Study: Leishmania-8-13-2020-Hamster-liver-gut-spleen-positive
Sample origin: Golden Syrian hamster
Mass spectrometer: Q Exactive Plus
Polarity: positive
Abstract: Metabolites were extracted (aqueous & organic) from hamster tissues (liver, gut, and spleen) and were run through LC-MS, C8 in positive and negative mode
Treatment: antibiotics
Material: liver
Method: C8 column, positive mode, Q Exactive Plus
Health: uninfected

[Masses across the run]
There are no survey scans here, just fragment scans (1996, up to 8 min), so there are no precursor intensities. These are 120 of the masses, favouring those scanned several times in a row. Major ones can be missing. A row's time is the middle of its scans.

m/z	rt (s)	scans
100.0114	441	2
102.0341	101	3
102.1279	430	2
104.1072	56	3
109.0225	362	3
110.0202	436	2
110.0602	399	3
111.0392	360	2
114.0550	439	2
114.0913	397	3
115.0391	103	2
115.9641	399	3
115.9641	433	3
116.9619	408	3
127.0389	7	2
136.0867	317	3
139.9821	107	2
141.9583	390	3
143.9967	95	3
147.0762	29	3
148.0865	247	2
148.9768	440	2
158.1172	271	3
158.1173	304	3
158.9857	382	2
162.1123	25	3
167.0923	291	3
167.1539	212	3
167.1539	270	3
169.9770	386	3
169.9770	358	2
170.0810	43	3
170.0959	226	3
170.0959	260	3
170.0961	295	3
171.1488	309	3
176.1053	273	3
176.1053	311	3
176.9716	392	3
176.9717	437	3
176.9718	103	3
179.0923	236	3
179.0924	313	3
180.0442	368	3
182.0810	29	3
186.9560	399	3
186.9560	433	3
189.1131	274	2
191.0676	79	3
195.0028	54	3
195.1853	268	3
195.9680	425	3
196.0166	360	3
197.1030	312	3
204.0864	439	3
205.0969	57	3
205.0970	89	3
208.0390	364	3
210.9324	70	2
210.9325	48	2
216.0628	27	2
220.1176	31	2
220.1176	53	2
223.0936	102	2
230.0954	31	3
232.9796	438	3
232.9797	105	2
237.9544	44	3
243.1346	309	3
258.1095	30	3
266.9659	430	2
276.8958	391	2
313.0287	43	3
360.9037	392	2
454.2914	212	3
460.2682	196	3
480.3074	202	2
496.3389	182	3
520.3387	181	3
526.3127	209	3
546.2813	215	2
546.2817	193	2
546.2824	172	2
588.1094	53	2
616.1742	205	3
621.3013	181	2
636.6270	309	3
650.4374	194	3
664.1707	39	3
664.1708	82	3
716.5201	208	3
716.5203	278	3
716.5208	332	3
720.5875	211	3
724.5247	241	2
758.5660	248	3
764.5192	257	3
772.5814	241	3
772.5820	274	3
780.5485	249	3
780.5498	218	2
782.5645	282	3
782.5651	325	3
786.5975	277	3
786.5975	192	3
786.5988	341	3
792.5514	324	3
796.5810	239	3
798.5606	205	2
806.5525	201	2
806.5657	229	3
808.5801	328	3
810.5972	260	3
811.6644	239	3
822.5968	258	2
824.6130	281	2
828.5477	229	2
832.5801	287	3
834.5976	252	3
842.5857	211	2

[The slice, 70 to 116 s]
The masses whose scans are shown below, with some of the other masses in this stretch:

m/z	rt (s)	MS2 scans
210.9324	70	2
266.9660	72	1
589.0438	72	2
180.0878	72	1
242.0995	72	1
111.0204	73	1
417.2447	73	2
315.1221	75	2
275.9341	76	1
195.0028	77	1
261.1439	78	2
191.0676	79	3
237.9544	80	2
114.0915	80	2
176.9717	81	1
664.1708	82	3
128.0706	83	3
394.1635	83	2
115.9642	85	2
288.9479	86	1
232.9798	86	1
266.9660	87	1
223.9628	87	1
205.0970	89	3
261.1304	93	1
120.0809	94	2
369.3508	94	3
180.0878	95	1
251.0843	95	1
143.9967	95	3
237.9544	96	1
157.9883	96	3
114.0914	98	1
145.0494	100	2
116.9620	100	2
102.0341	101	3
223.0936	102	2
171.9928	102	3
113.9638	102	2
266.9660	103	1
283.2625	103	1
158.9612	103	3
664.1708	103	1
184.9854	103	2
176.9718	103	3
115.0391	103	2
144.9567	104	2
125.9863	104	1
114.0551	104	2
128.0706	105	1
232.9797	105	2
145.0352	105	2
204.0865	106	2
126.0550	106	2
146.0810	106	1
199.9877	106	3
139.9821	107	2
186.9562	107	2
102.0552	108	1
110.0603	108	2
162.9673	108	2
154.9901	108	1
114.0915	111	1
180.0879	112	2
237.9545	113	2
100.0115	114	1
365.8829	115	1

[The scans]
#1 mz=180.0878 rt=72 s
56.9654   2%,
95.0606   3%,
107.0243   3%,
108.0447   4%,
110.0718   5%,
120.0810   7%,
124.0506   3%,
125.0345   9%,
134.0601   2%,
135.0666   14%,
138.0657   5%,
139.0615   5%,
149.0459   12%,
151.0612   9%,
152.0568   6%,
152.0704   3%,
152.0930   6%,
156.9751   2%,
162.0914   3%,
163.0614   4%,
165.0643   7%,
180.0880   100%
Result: Composition C7H10N5O+; not identified further.
Peak formulas, by exact mass:
  95.0606 = C5H7N2+ loss of C2H3N3O
  107.0243 = C5H3N2O+ loss of C2H7N3
  110.0718 = C5H8N3+ loss of C2H2N2O
  124.0506 = C5H6N3O+ loss of C2H4N2
  134.0601 = C6H6N4+•
  135.0666 = C6H7N4+ loss of CH3NO
  138.0657 = C6H8N3O+ loss of CH2N2
  139.0615 = C5H7N4O+ loss of C2H3N
  149.0459 = C6H5N4O+ loss of CH5N
  151.0612 = C6H7N4O+ loss of CH3N
  152.0568 = C5H6N5O+ loss of C2H4
  152.0704 = C6H8N4O+•
  152.0930 = C6H10N5+ loss of CO
  163.0614 = C7H7N4O+ loss of NH3
  165.0643 = C6H7N5O+•
  180.0880 = C7H10N5O+ (precursor)

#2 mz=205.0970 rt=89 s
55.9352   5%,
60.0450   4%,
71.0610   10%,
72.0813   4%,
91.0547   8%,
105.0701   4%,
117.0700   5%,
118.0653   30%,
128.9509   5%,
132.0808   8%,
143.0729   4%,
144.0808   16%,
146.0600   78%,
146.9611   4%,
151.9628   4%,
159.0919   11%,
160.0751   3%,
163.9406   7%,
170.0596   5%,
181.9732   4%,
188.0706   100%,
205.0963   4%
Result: [M+H]+, C11H12N2O2, NC(Cc1c[nH]c2ccccc12)C(=O)O, Tryptophan [level 2].
Peak formulas, by exact mass:
  91.0547 = C7H7+
  117.0700 = C9H9+ loss of C2H4N2O2
  118.0653 = C8H8N+ loss of C3H5NO2
  132.0808 = C9H10N+ loss of C2H3NO2
  144.0808 = C10H10N+ loss of CH3NO2
  146.0600 = C9H8NO+ loss of C2H5NO
  159.0919 = C10H11N2+ tryptophan immonium
  160.0751 = C10H10NO+ loss of CH3NO
  170.0596 = C11H8NO+ loss of H2O + NH3
  188.0706 = C11H10NO2+ loss of NH3
  205.0963 = C11H13N2O2+ (precursor)

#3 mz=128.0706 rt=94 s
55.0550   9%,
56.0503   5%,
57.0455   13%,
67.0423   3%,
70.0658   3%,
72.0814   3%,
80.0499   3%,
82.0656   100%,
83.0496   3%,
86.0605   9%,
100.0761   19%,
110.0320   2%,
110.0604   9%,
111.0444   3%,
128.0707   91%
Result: Composition C6H10NO2+; not identified further. Class: Carboxylic acids and derivatives.
Peak formulas, by exact mass:
  55.0550 = C4H7+ loss of C2H3NO2
  56.0503 = C3H6N+ loss of C3H4O2
  82.0656 = C5H8N+ loss of CH2O2
  86.0605 = C4H8NO+ loss of C2H2O
  100.0761 = C5H10NO+ loss of CO
  110.0604 = C6H8NO+ loss of H2O
  128.0707 = C6H10NO2+ (precursor)

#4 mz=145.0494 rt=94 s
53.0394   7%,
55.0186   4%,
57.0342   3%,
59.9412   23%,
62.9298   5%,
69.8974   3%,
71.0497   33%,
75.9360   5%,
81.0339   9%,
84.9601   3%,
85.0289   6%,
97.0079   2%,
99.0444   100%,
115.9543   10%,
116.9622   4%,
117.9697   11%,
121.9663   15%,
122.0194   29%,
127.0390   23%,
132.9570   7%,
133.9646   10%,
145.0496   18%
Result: Composition C6H9O4+; not identified further.
Peak formulas, by exact mass:
  53.0394 = C4H5+ loss of C2H4O4
  71.0497 = C4H7O+ loss of C2H2O3
  81.0339 = C5H5O+ loss of CH2O2 + H2O
  85.0289 = C4H5O2+ loss of C2H4O2
  99.0444 = C5H7O2+ loss of CH2O2
  127.0390 = C6H7O3+ loss of H2O
  145.0496 = C6H9O4+ (precursor)

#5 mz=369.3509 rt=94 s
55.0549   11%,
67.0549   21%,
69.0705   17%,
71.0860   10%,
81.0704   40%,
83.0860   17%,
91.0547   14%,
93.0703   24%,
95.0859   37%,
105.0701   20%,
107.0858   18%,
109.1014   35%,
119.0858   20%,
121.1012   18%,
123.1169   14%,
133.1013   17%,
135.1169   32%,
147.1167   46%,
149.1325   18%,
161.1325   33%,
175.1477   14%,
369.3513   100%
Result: Composition C27H45+; not identified further. Class: Steroids and steroid derivatives.
Peak formulas, by exact mass:
  55.0549 = C4H7+
  67.0549 = C5H7+
  69.0705 = C5H9+
  71.0860 = C5H11+
  81.0704 = C6H9+
  83.0860 = C6H11+
  91.0547 = C7H7+
  93.0703 = C7H9+
  95.0859 = C7H11+
  105.0701 = C8H9+
  107.0858 = C8H11+
  109.1014 = C8H13+
  119.0858 = C9H11+
  121.1012 = C9H13+
  123.1169 = C9H15+
  133.1013 = C10H13+
  135.1169 = C10H15+
  147.1167 = C11H15+
  149.1325 = C11H17+
  161.1325 = C12H17+
  175.1477 = C13H19+
  369.3513 = C27H45+ (precursor)

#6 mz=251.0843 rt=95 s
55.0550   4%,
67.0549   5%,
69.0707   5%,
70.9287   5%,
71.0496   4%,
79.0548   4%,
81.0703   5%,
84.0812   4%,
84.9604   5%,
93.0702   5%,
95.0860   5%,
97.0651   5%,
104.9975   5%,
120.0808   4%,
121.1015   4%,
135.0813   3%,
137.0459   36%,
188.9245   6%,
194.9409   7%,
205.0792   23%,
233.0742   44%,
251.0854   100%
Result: Likely formula C12H14N2O2S ([M+H]+, ion C12H15N2O2S+). A better scan would help confirm this.
Peak formulas, by exact mass:
  55.0550 = C4H7+
  67.0549 = C5H7+
  69.0707 = C5H9+
  71.0496 = C4H7O+
  79.0548 = C6H7+
  81.0703 = C6H9+
  84.0812 = C5H10N+
  93.0702 = C7H9+
  95.0860 = C7H11+
  97.0651 = C6H9O+
  120.0808 = C8H10N+
  121.1015 = C9H13+
  135.0813 = C9H11O+
  205.0792 = C11H13N2S+ loss of CH2O2
  233.0742 = C12H13N2OS+ loss of H2O
  251.0854 = C12H15N2O2S+ (precursor)

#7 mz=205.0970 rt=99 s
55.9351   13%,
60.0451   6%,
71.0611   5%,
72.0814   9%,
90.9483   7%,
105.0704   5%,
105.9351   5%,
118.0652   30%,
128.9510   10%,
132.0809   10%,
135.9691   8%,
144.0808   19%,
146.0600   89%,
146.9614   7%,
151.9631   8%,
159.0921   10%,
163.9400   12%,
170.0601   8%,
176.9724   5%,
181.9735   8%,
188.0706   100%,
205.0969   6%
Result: Formula C11H12N2O2, ion [M+H]+. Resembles Tryptophan (NC(Cc1c[nH]c2ccccc12)C(=O)O) but not peak for peak; possibly an isomer. The spectrum does not separate it from O=C(O)CNCc1c[nH]c2ccccc12. (Organoheterocyclic compounds > Indoles and derivatives).
Peak formulas, by exact mass:
  118.0652 = C8H8N+ loss of C3H5NO2
  132.0809 = C9H10N+ loss of C2H3NO2
  144.0808 = C10H10N+ loss of CH3NO2
  146.0600 = C9H8NO+ loss of C2H5NO
  159.0921 = C10H11N2+ loss of CH2O2
  170.0601 = C11H8NO+ loss of H2O + NH3
  188.0706 = C11H10NO2+ loss of NH3
  205.0969 = C11H13N2O2+ (precursor)

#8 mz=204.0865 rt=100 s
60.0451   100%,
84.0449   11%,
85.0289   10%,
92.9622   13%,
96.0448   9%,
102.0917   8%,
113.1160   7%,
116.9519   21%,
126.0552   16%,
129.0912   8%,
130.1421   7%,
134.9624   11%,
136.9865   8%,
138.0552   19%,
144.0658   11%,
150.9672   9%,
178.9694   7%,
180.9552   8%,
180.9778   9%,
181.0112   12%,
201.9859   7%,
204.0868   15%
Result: Composition C8H14NO5+; not identified further.
Peak formulas, by exact mass:
  60.0451 = C2H6NO+
  84.0449 = C4H6NO+
  85.0289 = C4H5O2+
  96.0448 = C5H6NO+
  102.0917 = C5H12NO+
  126.0552 = C6H8NO2+ loss of C2H6O3
  129.0912 = C7H13O2+ loss of CHNO3
  138.0552 = C7H8NO2+
  144.0658 = C6H10NO3+ loss of C2H4O2
  204.0868 = C8H14NO5+ (precursor)

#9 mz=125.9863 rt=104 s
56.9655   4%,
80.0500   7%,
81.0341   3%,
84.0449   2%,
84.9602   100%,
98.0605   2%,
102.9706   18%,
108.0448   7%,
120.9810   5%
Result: Probably not a sample metabolite as such: calcium adduct ion, CaC3H4NO2+.

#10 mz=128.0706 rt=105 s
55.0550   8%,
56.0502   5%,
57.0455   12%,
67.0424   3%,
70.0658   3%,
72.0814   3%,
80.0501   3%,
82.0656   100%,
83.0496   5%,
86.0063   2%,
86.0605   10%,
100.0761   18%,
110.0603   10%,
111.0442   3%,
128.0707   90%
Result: Composition C6H10NO2+; not identified further.
Peak formulas, by exact mass:
  55.0550 = C4H7+ loss of C2H3NO2
  56.0502 = C3H6N+ loss of C3H4O2
  82.0656 = C5H8N+ loss of CH2O2
  83.0496 = C5H7O+ loss of CH3NO
  86.0605 = C4H8NO+ loss of C2H2O
  100.0761 = C5H10NO+ loss of CO
  110.0603 = C6H8NO+ loss of H2O
  128.0707 = C6H10NO2+ (precursor)

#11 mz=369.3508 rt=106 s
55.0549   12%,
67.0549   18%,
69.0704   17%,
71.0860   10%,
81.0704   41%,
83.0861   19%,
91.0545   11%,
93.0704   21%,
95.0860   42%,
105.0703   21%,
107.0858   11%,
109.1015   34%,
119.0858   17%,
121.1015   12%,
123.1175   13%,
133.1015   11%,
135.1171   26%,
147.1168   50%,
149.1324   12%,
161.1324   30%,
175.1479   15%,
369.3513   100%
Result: Composition C27H45+; not identified further. Class: Steroids and steroid derivatives.
Peak formulas, by exact mass:
  55.0549 = C4H7+
  67.0549 = C5H7+
  69.0704 = C5H9+
  71.0860 = C5H11+
  81.0704 = C6H9+
  83.0861 = C6H11+
  91.0545 = C7H7+
  93.0704 = C7H9+
  95.0860 = C7H11+
  105.0703 = C8H9+
  107.0858 = C8H11+
  109.1015 = C8H13+
  119.0858 = C9H11+
  121.1015 = C9H13+
  123.1175 = C9H15+
  133.1015 = C10H13+
  135.1171 = C10H15+
  147.1168 = C11H15+
  149.1324 = C11H17+
  161.1324 = C12H17+
  175.1479 = C13H19+
  369.3513 = C27H45+ (precursor)

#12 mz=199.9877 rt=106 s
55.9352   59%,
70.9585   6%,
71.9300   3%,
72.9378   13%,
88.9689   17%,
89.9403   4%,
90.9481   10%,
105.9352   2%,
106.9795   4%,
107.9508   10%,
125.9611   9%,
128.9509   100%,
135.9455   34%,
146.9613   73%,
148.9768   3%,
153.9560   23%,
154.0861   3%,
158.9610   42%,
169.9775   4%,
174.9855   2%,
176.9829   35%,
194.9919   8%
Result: Reads as inorganic or metal-containing ion.

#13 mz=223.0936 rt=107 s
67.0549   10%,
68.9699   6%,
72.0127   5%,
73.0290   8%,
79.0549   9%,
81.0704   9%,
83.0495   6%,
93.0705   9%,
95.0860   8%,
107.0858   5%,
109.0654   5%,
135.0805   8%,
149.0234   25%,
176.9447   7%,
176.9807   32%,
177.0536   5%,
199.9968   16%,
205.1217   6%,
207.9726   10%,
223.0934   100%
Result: Ion formula probably C10H16NaO4+. Another ion of the same compound would help confirm this.

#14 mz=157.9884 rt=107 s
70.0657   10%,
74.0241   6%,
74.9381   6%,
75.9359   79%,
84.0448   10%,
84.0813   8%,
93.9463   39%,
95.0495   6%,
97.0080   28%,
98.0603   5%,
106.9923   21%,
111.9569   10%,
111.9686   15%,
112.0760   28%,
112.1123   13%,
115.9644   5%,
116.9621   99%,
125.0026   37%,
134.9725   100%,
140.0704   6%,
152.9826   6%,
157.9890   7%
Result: Formula: undetermined. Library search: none.

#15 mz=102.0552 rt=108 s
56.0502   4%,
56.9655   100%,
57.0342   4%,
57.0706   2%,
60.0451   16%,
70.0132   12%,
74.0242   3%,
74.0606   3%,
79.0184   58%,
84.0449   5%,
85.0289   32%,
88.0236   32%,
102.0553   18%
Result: Ion formula probably C4H8NO2+. Much of the strong signal is not assigned to this ion.

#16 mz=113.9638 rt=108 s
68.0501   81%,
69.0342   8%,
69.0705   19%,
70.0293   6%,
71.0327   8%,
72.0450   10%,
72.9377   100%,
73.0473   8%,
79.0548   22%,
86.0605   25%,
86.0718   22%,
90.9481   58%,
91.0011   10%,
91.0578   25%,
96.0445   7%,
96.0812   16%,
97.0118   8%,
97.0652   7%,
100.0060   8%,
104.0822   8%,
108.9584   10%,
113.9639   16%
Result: Probably not a sample metabolite as such: iron adduct ion, FeC2H4NO+.

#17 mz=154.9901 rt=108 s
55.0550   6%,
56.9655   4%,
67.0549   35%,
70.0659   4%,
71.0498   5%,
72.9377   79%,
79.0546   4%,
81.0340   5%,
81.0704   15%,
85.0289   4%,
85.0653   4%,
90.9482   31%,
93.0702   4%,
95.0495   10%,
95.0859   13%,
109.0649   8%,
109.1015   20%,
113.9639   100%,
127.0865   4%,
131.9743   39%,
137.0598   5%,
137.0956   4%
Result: Probably not a sample metabolite as such: iron adduct ion, FeC4H7N2O+.

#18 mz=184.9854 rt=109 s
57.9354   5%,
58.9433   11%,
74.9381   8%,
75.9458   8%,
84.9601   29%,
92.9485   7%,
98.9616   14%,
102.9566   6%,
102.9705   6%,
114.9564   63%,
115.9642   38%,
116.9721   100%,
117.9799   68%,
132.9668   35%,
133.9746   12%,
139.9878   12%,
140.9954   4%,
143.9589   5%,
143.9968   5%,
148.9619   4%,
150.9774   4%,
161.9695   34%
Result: Reads as inorganic or metal-containing ion.

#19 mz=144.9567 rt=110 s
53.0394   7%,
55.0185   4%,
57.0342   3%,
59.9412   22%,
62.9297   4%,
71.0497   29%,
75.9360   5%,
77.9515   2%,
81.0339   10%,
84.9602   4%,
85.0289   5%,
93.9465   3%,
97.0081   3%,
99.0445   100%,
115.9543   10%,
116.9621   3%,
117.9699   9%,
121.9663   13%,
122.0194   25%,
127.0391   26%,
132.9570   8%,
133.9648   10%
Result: Formula: undetermined. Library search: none.

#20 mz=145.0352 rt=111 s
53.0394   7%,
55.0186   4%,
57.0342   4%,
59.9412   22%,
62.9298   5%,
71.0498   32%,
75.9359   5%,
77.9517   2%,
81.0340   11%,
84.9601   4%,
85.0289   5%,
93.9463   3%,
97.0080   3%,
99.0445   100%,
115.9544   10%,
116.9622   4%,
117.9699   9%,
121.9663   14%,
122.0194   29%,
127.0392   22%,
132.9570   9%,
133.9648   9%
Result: Formula: undetermined. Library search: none.

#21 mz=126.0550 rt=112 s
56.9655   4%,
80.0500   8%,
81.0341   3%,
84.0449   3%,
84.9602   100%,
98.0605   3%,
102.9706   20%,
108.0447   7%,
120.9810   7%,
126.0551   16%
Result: Composition C6H8NO2+; not identified further. Much of the strong signal is not assigned to this ion.

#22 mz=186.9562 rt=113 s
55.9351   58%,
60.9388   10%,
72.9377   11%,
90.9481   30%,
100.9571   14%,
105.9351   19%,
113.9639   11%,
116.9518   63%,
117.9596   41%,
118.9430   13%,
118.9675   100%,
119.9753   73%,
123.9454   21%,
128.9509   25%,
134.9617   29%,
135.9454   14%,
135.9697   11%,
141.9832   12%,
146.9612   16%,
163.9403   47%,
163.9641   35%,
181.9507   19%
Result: Reads as inorganic or metal-containing ion.

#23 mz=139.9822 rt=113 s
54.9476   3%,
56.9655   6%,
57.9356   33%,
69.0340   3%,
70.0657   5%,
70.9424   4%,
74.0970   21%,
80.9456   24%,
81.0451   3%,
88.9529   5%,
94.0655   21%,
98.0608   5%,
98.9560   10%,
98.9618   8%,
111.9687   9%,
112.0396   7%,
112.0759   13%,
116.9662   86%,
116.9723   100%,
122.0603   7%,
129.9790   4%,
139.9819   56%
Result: Reads as inorganic or metal-containing ion.

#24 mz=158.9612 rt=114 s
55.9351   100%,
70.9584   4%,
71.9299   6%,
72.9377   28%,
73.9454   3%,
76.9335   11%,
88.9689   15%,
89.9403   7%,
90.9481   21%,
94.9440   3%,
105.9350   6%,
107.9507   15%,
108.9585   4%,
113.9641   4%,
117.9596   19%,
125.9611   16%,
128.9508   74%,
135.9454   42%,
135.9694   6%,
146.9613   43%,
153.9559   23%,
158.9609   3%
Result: Reads as inorganic or metal-containing ion.

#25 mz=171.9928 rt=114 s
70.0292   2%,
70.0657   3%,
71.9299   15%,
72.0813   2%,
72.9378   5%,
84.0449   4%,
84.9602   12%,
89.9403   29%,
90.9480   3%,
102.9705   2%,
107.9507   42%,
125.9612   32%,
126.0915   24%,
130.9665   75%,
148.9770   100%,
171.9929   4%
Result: Reads as inorganic or metal-containing ion.

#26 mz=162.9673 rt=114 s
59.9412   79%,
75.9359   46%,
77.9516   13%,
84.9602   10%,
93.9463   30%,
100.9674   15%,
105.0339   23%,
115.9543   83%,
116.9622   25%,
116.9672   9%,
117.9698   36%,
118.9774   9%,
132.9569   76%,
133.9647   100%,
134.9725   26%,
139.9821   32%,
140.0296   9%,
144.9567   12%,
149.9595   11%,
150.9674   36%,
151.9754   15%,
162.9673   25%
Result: Reads as inorganic or metal-containing ion.

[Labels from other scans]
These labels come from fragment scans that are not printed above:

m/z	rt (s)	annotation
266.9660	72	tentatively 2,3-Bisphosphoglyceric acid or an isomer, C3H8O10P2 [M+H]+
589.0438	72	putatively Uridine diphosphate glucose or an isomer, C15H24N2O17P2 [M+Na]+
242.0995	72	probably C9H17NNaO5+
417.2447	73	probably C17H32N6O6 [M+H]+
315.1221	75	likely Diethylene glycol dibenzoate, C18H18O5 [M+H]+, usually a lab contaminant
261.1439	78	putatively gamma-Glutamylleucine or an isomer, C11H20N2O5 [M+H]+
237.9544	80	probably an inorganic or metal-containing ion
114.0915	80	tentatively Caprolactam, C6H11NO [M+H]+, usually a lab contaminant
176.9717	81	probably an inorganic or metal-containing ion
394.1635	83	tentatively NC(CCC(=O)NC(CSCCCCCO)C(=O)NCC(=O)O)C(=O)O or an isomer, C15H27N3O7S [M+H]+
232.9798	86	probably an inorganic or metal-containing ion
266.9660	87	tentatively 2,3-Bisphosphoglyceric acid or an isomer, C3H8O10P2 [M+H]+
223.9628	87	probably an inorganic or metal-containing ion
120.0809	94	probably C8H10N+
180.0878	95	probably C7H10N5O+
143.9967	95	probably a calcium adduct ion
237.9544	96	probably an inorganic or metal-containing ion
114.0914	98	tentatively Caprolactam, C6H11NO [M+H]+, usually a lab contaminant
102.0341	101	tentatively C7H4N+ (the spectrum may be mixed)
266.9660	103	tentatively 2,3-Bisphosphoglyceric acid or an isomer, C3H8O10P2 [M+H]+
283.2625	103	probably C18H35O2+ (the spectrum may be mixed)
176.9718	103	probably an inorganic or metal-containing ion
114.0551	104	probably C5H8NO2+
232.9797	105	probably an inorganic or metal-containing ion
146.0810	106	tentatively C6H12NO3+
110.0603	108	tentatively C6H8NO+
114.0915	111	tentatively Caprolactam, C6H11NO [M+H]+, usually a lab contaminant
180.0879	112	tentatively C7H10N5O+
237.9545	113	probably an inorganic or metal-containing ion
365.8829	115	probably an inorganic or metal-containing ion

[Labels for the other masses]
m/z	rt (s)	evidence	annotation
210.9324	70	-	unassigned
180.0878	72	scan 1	C7H10N5O+
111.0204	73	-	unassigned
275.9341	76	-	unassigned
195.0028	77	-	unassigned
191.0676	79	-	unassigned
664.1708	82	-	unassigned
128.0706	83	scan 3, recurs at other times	C6H10NO2+ (perhaps background, or a peak's tail)
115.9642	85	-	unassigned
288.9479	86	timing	probably [M+Na]+ of the molecule that gives 266.9660 (tentatively 2,3-Bisphosphoglyceric acid or an isomer)
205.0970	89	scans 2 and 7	putatively Tryptophan, C11H12N2O2 [M+H]+
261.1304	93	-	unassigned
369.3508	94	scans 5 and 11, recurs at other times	C27H45+ (perhaps background, or a peak's tail)
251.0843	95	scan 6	probably C12H14N2O2S [M+H]+
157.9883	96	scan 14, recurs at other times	unassigned (perhaps background, or a peak's tail)
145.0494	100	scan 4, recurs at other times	C6H9O4+ (perhaps background, or a peak's tail)
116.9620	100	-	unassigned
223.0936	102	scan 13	tentatively C10H16NaO4+
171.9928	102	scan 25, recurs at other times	probably an inorganic or metal-containing ion (perhaps background, or a peak's tail)
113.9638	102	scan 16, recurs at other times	probably an iron adduct ion (perhaps background, or a peak's tail)
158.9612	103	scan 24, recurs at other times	probably an inorganic or metal-containing ion (perhaps background, or a peak's tail)
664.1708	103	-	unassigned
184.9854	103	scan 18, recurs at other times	probably an inorganic or metal-containing ion (perhaps background, or a peak's tail)
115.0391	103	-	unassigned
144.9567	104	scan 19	unassigned
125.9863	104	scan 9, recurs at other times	probably a calcium adduct ion (perhaps background, or a peak's tail)
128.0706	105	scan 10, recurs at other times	C6H10NO2+ (perhaps background, or a peak's tail)
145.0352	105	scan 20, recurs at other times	unassigned (perhaps background, or a peak's tail)
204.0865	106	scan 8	C8H14NO5+
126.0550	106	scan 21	probably C6H8NO2+ (the spectrum may be mixed)
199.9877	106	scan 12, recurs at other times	probably an inorganic or metal-containing ion (perhaps background, or a peak's tail)
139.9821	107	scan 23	probably an inorganic or metal-containing ion
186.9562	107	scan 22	probably an inorganic or metal-containing ion
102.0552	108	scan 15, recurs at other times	tentatively C4H8NO2+ (the spectrum may be mixed) (perhaps background, or a peak's tail)
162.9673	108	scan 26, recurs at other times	probably an inorganic or metal-containing ion (perhaps background, or a peak's tail)
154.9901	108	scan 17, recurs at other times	probably an iron adduct ion (perhaps background, or a peak's tail)
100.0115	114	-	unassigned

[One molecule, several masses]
- At 87 s, 2 masses probably come from one molecule, tentatively 2,3-Bisphosphoglyceric acid or an isomer (C3H8O10P2): 266.9660 [M+H]+ and 288.9479 [M+Na]+.